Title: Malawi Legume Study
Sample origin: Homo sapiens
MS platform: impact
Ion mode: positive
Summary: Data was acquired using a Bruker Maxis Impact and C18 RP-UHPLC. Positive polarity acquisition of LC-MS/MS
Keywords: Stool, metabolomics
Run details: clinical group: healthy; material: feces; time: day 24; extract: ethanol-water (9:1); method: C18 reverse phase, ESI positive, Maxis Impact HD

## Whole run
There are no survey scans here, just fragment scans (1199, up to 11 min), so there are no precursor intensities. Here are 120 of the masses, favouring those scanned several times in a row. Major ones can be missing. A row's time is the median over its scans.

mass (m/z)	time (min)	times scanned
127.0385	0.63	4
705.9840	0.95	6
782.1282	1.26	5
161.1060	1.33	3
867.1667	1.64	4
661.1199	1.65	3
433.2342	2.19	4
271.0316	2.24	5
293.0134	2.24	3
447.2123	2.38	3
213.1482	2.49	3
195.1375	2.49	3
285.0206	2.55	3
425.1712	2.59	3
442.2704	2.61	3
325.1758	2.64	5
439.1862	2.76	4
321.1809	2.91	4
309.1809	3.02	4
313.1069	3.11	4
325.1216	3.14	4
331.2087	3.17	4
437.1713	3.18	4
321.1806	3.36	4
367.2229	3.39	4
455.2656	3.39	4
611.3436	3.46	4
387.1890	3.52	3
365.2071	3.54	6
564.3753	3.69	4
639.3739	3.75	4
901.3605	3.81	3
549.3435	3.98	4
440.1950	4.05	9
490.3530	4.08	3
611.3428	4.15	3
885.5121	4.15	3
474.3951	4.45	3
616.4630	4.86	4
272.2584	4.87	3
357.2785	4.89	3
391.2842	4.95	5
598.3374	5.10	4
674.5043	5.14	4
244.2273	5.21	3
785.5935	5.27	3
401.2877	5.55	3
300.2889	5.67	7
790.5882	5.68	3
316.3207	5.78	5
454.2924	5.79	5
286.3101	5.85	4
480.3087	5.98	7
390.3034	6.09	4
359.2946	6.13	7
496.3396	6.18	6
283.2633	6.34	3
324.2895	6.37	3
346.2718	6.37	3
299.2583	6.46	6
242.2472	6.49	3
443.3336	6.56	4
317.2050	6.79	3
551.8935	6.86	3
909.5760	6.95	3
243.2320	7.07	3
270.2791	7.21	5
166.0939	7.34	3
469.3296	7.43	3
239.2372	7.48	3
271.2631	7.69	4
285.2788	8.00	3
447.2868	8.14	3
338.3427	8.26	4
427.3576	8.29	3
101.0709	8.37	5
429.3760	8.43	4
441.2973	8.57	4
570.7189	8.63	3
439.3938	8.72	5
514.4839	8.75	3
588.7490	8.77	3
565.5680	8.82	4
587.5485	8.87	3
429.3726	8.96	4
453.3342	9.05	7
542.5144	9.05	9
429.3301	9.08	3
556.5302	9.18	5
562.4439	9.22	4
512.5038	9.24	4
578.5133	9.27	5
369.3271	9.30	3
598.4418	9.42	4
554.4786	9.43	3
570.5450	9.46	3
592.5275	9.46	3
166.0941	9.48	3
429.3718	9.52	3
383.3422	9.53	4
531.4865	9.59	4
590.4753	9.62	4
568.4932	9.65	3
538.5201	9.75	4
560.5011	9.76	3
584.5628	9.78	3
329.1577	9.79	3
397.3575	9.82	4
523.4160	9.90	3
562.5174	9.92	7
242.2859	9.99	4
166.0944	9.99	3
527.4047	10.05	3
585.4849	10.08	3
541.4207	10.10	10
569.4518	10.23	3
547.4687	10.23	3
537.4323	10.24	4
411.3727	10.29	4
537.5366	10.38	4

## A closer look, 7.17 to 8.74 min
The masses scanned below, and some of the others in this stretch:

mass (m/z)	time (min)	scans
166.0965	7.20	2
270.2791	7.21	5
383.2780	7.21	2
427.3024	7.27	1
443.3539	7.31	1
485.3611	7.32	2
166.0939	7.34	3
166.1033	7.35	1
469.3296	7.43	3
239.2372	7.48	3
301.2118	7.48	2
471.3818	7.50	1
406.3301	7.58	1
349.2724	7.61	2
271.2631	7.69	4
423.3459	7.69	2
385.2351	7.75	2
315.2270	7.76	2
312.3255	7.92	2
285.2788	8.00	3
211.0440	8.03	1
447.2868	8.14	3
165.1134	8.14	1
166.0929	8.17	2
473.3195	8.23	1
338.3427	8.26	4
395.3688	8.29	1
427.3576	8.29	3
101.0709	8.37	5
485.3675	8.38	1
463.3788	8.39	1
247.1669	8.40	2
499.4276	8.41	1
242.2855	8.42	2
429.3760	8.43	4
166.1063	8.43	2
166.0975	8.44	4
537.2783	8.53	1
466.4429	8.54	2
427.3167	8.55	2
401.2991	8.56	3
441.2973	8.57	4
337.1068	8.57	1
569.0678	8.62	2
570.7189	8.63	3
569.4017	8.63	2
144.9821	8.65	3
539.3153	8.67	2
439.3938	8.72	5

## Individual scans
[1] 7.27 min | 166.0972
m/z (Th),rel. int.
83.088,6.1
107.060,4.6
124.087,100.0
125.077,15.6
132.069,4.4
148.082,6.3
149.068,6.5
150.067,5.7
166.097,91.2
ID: Likely formula C8H11N3O ([M+H]+, ion C8H12N3O+). (p = 0.94).
Peak assignments: m/z 166.097 C8H12N3O+ (precursor); m/z 150.067 C7H8N3O+ loss of CH4; m/z 124.087 C6H10N3+ loss of C2H2O; m/z 107.060 C6H7N2+ loss of C2H5NO
Structure candidates for C8H11N3O [M+H]+, most likely first: N-(4,6-dimethylpyrimidin-2-yl)acetamide, CC(=O)Nc1nc(C)cc(C)n1, p=5%; N-(2,5-dimethylpyrimidin-4-yl)acetamide, CC(=O)Nc1nc(C)ncc1C (in silico), p=5%; not listed, p=90%

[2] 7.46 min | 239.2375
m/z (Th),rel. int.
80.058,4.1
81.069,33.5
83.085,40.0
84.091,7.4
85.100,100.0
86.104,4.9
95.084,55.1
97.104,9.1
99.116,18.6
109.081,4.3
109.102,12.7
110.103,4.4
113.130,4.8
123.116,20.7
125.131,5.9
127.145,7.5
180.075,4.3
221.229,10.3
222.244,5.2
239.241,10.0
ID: The ion is C16H31O+. (p = 1.00). Likely class: Fatty Acyls.
Peak assignments: m/z 125.131 C9H17+; m/z 123.116 C9H15+; m/z 109.102 C8H13+; m/z 99.116 C7H15+; m/z 85.100 C6H13+; m/z 83.085 C6H11+; m/z 81.069 C6H9+

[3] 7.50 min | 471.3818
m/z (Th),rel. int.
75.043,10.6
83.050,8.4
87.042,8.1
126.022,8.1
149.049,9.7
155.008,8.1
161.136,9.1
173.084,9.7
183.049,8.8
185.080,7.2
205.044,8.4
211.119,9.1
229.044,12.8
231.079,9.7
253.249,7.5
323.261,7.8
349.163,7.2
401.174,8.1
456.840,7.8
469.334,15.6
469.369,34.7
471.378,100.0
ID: Low-mass fragments fit 83.050 C5H7O+, 75.043 C3H7O2+. No formula scored well. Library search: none.

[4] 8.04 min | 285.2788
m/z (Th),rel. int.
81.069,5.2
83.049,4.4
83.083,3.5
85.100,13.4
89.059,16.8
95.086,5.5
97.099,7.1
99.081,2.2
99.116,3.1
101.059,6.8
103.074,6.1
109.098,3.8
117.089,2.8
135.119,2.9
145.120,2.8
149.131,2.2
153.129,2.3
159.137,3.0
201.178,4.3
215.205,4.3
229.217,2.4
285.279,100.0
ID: The ion is C18H37O2+. (p = 0.99).
Peak assignments: m/z 285.279 C18H37O2+ (precursor); m/z 229.217 C14H29O2+ loss of C4H8; m/z 159.137 C9H19O2+; m/z 103.074 C5H11O2+; m/z 101.059 C5H9O2+; m/z 99.116 C7H15+; m/z 99.081 C6H11O+; m/z 95.086 C7H11+; m/z 85.100 C6H13+; m/z 83.049 C5H7O+; m/z 81.069 C6H9+

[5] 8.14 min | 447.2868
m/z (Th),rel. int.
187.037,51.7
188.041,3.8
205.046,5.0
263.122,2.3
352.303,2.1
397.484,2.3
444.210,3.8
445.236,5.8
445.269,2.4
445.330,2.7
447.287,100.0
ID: Tentative composition C28H40NaO3+. This ion alone may not settle the call. (p = 0.77).
Peak assignments: m/z 447.287 C28H40NaO3+ (precursor); m/z 187.037 C9H8NaO3+

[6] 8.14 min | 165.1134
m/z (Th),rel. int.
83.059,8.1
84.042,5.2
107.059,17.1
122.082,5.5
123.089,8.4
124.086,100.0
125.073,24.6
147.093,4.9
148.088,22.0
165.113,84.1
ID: Tentative composition C8H13N4+. This spectrum alone may not be enough to confirm it.

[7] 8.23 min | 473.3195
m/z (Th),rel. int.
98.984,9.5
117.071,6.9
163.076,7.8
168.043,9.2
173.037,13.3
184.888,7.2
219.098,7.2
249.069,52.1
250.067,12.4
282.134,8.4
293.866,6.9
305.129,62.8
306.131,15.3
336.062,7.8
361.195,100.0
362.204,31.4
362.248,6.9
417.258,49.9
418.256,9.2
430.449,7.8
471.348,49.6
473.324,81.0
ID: Mass differences fit C4H8 to 417.258. No formula scored well. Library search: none.

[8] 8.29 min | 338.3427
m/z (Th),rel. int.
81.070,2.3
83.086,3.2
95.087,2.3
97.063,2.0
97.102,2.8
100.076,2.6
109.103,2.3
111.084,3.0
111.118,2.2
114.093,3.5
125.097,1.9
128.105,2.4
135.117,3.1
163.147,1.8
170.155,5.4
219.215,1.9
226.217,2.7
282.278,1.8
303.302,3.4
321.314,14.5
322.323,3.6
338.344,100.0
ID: Likely formula C22H43NO ([M+H]+, ion C22H44NO+). (p = 0.95).
Peak assignments: m/z 338.344 C22H44NO+ (precursor); m/z 321.314 C22H41O+ loss of NH3; m/z 282.278 C18H36NO+ loss of C4H8; m/z 226.217 C14H28NO+; m/z 170.155 C10H20NO+; m/z 163.147 C12H19+; m/z 135.117 C10H15+; m/z 125.097 C8H13O+; m/z 114.093 C6H12NO+; m/z 111.118 C8H15+; m/z 100.076 C5H10NO+; m/z 97.102 C7H13+; m/z 83.086 C6H11+; m/z 81.070 C6H9+

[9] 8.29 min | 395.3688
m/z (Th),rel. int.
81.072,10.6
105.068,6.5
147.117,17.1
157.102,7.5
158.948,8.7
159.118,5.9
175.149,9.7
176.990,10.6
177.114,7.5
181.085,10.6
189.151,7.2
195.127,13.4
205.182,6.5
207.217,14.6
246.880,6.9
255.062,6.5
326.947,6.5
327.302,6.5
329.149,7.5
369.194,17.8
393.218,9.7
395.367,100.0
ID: Tentative composition C29H47+. This scan alone may not settle the call.

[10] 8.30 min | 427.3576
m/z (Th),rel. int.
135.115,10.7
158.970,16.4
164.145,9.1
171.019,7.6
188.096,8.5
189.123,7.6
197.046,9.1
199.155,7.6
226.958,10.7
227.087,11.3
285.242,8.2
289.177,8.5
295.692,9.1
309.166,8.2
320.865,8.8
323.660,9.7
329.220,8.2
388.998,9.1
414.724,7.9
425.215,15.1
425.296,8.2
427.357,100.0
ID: Tentative composition C29H47O2+. This scan alone may not settle the call.

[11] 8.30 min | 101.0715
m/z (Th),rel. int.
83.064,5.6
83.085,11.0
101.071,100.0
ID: The ion is C4H9N2O+. This scan alone may not settle the call.

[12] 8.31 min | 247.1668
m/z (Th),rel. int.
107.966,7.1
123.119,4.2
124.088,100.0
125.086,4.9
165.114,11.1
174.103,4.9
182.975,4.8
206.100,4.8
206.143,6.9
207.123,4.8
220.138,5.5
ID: Tentative composition C12H19N6+. This scan alone may not settle the call. (p = 0.81).
Peak assignments: m/z 174.103 C10H12N3+ loss of C2H7N3; m/z 165.114 C8H13N4+ loss of C4H6N2; m/z 124.088 C6H10N3+

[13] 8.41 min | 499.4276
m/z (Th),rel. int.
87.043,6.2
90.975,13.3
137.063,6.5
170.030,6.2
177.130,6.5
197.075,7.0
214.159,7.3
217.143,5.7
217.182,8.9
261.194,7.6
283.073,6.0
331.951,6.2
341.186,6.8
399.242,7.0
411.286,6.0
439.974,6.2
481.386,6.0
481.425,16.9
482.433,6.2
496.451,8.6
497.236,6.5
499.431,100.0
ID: Low-mass fragments fit 87.043 C4H7O2+. No formula scored well. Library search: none.

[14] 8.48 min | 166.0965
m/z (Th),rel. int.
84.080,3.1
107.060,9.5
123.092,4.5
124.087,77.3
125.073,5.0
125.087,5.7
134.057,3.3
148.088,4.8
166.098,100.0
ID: Likely formula C8H11N3O ([M+H]+, ion C8H12N3O+). (p = 0.98).
Peak assignments: m/z 166.098 C8H12N3O+ (precursor); m/z 148.088 C8H10N3+ loss of H2O; m/z 124.087 C6H10N3+ loss of C2H2O; m/z 123.092 C7H11N2+ loss of HNCO; m/z 107.060 C6H7N2+ loss of C2H5NO; m/z 84.080 C5H10N+ loss of C3H2N2O

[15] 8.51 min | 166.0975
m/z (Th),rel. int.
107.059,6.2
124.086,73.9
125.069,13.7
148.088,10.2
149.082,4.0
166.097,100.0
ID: Likely formula C8H11N3O ([M+H]+, ion C8H12N3O+). This scan alone may not settle the call. (p = 0.77).
Peak assignments: m/z 166.097 C8H12N3O+ (precursor); m/z 148.088 C8H10N3+ loss of H2O; m/z 124.086 C6H10N3+ loss of C2H2O; m/z 107.059 C6H7N2+ loss of C2H5NO

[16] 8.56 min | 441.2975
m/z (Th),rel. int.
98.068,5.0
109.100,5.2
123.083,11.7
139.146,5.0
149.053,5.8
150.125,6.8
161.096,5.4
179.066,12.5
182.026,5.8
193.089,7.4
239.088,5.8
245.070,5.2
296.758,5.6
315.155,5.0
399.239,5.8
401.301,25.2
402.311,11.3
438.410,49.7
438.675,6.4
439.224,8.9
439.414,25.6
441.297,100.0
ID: The ion is C26H42NaO4+. This ion alone may not settle the call.

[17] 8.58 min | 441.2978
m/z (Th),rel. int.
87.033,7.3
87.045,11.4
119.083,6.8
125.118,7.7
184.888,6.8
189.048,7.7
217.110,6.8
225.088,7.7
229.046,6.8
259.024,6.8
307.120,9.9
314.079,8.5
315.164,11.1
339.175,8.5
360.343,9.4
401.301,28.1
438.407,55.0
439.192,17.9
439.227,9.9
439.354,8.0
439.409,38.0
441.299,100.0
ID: The ion is C26H42NaO4+. This ion alone may not settle the call.

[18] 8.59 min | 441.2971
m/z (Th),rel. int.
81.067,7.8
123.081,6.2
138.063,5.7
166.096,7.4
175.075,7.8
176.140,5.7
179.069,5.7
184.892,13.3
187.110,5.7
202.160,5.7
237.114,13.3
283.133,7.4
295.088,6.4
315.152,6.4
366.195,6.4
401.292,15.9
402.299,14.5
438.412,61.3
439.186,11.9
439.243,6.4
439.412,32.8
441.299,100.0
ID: The ion is C26H42NaO4+. This ion alone may not settle the call. Some main peaks are unassigned, so the spectrum may be mixed.

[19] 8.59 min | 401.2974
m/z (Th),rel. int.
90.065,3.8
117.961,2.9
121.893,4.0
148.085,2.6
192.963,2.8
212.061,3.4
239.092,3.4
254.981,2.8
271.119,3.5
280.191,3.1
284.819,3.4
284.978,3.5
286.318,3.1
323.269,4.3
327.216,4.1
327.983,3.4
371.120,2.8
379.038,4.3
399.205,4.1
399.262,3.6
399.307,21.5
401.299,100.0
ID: No formula scored well. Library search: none.

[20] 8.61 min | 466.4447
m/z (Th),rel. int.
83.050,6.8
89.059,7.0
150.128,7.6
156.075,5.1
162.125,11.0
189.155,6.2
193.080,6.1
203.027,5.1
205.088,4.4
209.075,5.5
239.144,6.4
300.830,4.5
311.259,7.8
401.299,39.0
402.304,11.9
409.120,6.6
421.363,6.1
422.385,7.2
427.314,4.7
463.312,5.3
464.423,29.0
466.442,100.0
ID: Low-mass fragments fit 150.128 C10H16N+, 89.059 C4H9O2+, 83.050 C5H7O+. No formula scored well. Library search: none.

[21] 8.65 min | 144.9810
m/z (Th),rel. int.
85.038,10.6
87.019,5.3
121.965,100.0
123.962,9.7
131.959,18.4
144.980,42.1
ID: Reads as inorganic or metal-containing ion. (p = 0.80)

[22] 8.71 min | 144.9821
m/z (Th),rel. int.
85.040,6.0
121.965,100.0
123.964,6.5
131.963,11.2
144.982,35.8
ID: Reads as inorganic or metal-containing ion. (p = 0.80)

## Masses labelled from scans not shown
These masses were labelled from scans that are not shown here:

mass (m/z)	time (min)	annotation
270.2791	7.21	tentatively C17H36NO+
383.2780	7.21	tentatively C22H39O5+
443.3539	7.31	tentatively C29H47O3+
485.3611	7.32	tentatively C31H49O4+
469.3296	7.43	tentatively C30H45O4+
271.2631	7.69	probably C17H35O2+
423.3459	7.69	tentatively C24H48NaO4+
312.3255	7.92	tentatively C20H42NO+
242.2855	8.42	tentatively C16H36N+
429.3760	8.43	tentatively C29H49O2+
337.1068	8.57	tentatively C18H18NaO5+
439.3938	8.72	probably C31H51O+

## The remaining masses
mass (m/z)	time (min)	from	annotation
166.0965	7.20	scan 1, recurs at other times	probably C8H11N3O [M+H]+ (perhaps background, or a peak's tail)
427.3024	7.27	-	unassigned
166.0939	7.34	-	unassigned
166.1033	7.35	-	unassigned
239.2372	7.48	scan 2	C16H31O+
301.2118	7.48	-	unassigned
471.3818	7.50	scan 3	unassigned
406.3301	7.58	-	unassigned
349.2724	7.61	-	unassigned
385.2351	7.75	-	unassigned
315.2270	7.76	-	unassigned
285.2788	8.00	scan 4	C18H37O2+
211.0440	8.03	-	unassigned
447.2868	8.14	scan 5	tentatively C28H40NaO3+
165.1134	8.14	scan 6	tentatively C8H13N4+
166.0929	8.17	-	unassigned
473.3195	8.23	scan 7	unassigned
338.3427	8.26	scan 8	probably C22H43NO [M+H]+
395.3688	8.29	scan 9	tentatively C29H47+
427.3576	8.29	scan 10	tentatively C29H47O2+
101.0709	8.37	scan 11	probably C4H9N2O+
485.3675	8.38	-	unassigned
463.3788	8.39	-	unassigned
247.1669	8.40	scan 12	tentatively C12H19N6+
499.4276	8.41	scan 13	unassigned
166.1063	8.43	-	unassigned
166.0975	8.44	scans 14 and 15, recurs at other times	probably C8H11N3O [M+H]+ (perhaps background, or a peak's tail)
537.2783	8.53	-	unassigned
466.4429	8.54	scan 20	unassigned
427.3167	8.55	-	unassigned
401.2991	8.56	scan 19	unassigned
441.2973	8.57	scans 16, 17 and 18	probably C26H42NaO4+
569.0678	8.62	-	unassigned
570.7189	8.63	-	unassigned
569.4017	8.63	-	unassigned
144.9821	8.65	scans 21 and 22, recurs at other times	probably an inorganic or metal-containing ion (perhaps background, or a peak's tail)
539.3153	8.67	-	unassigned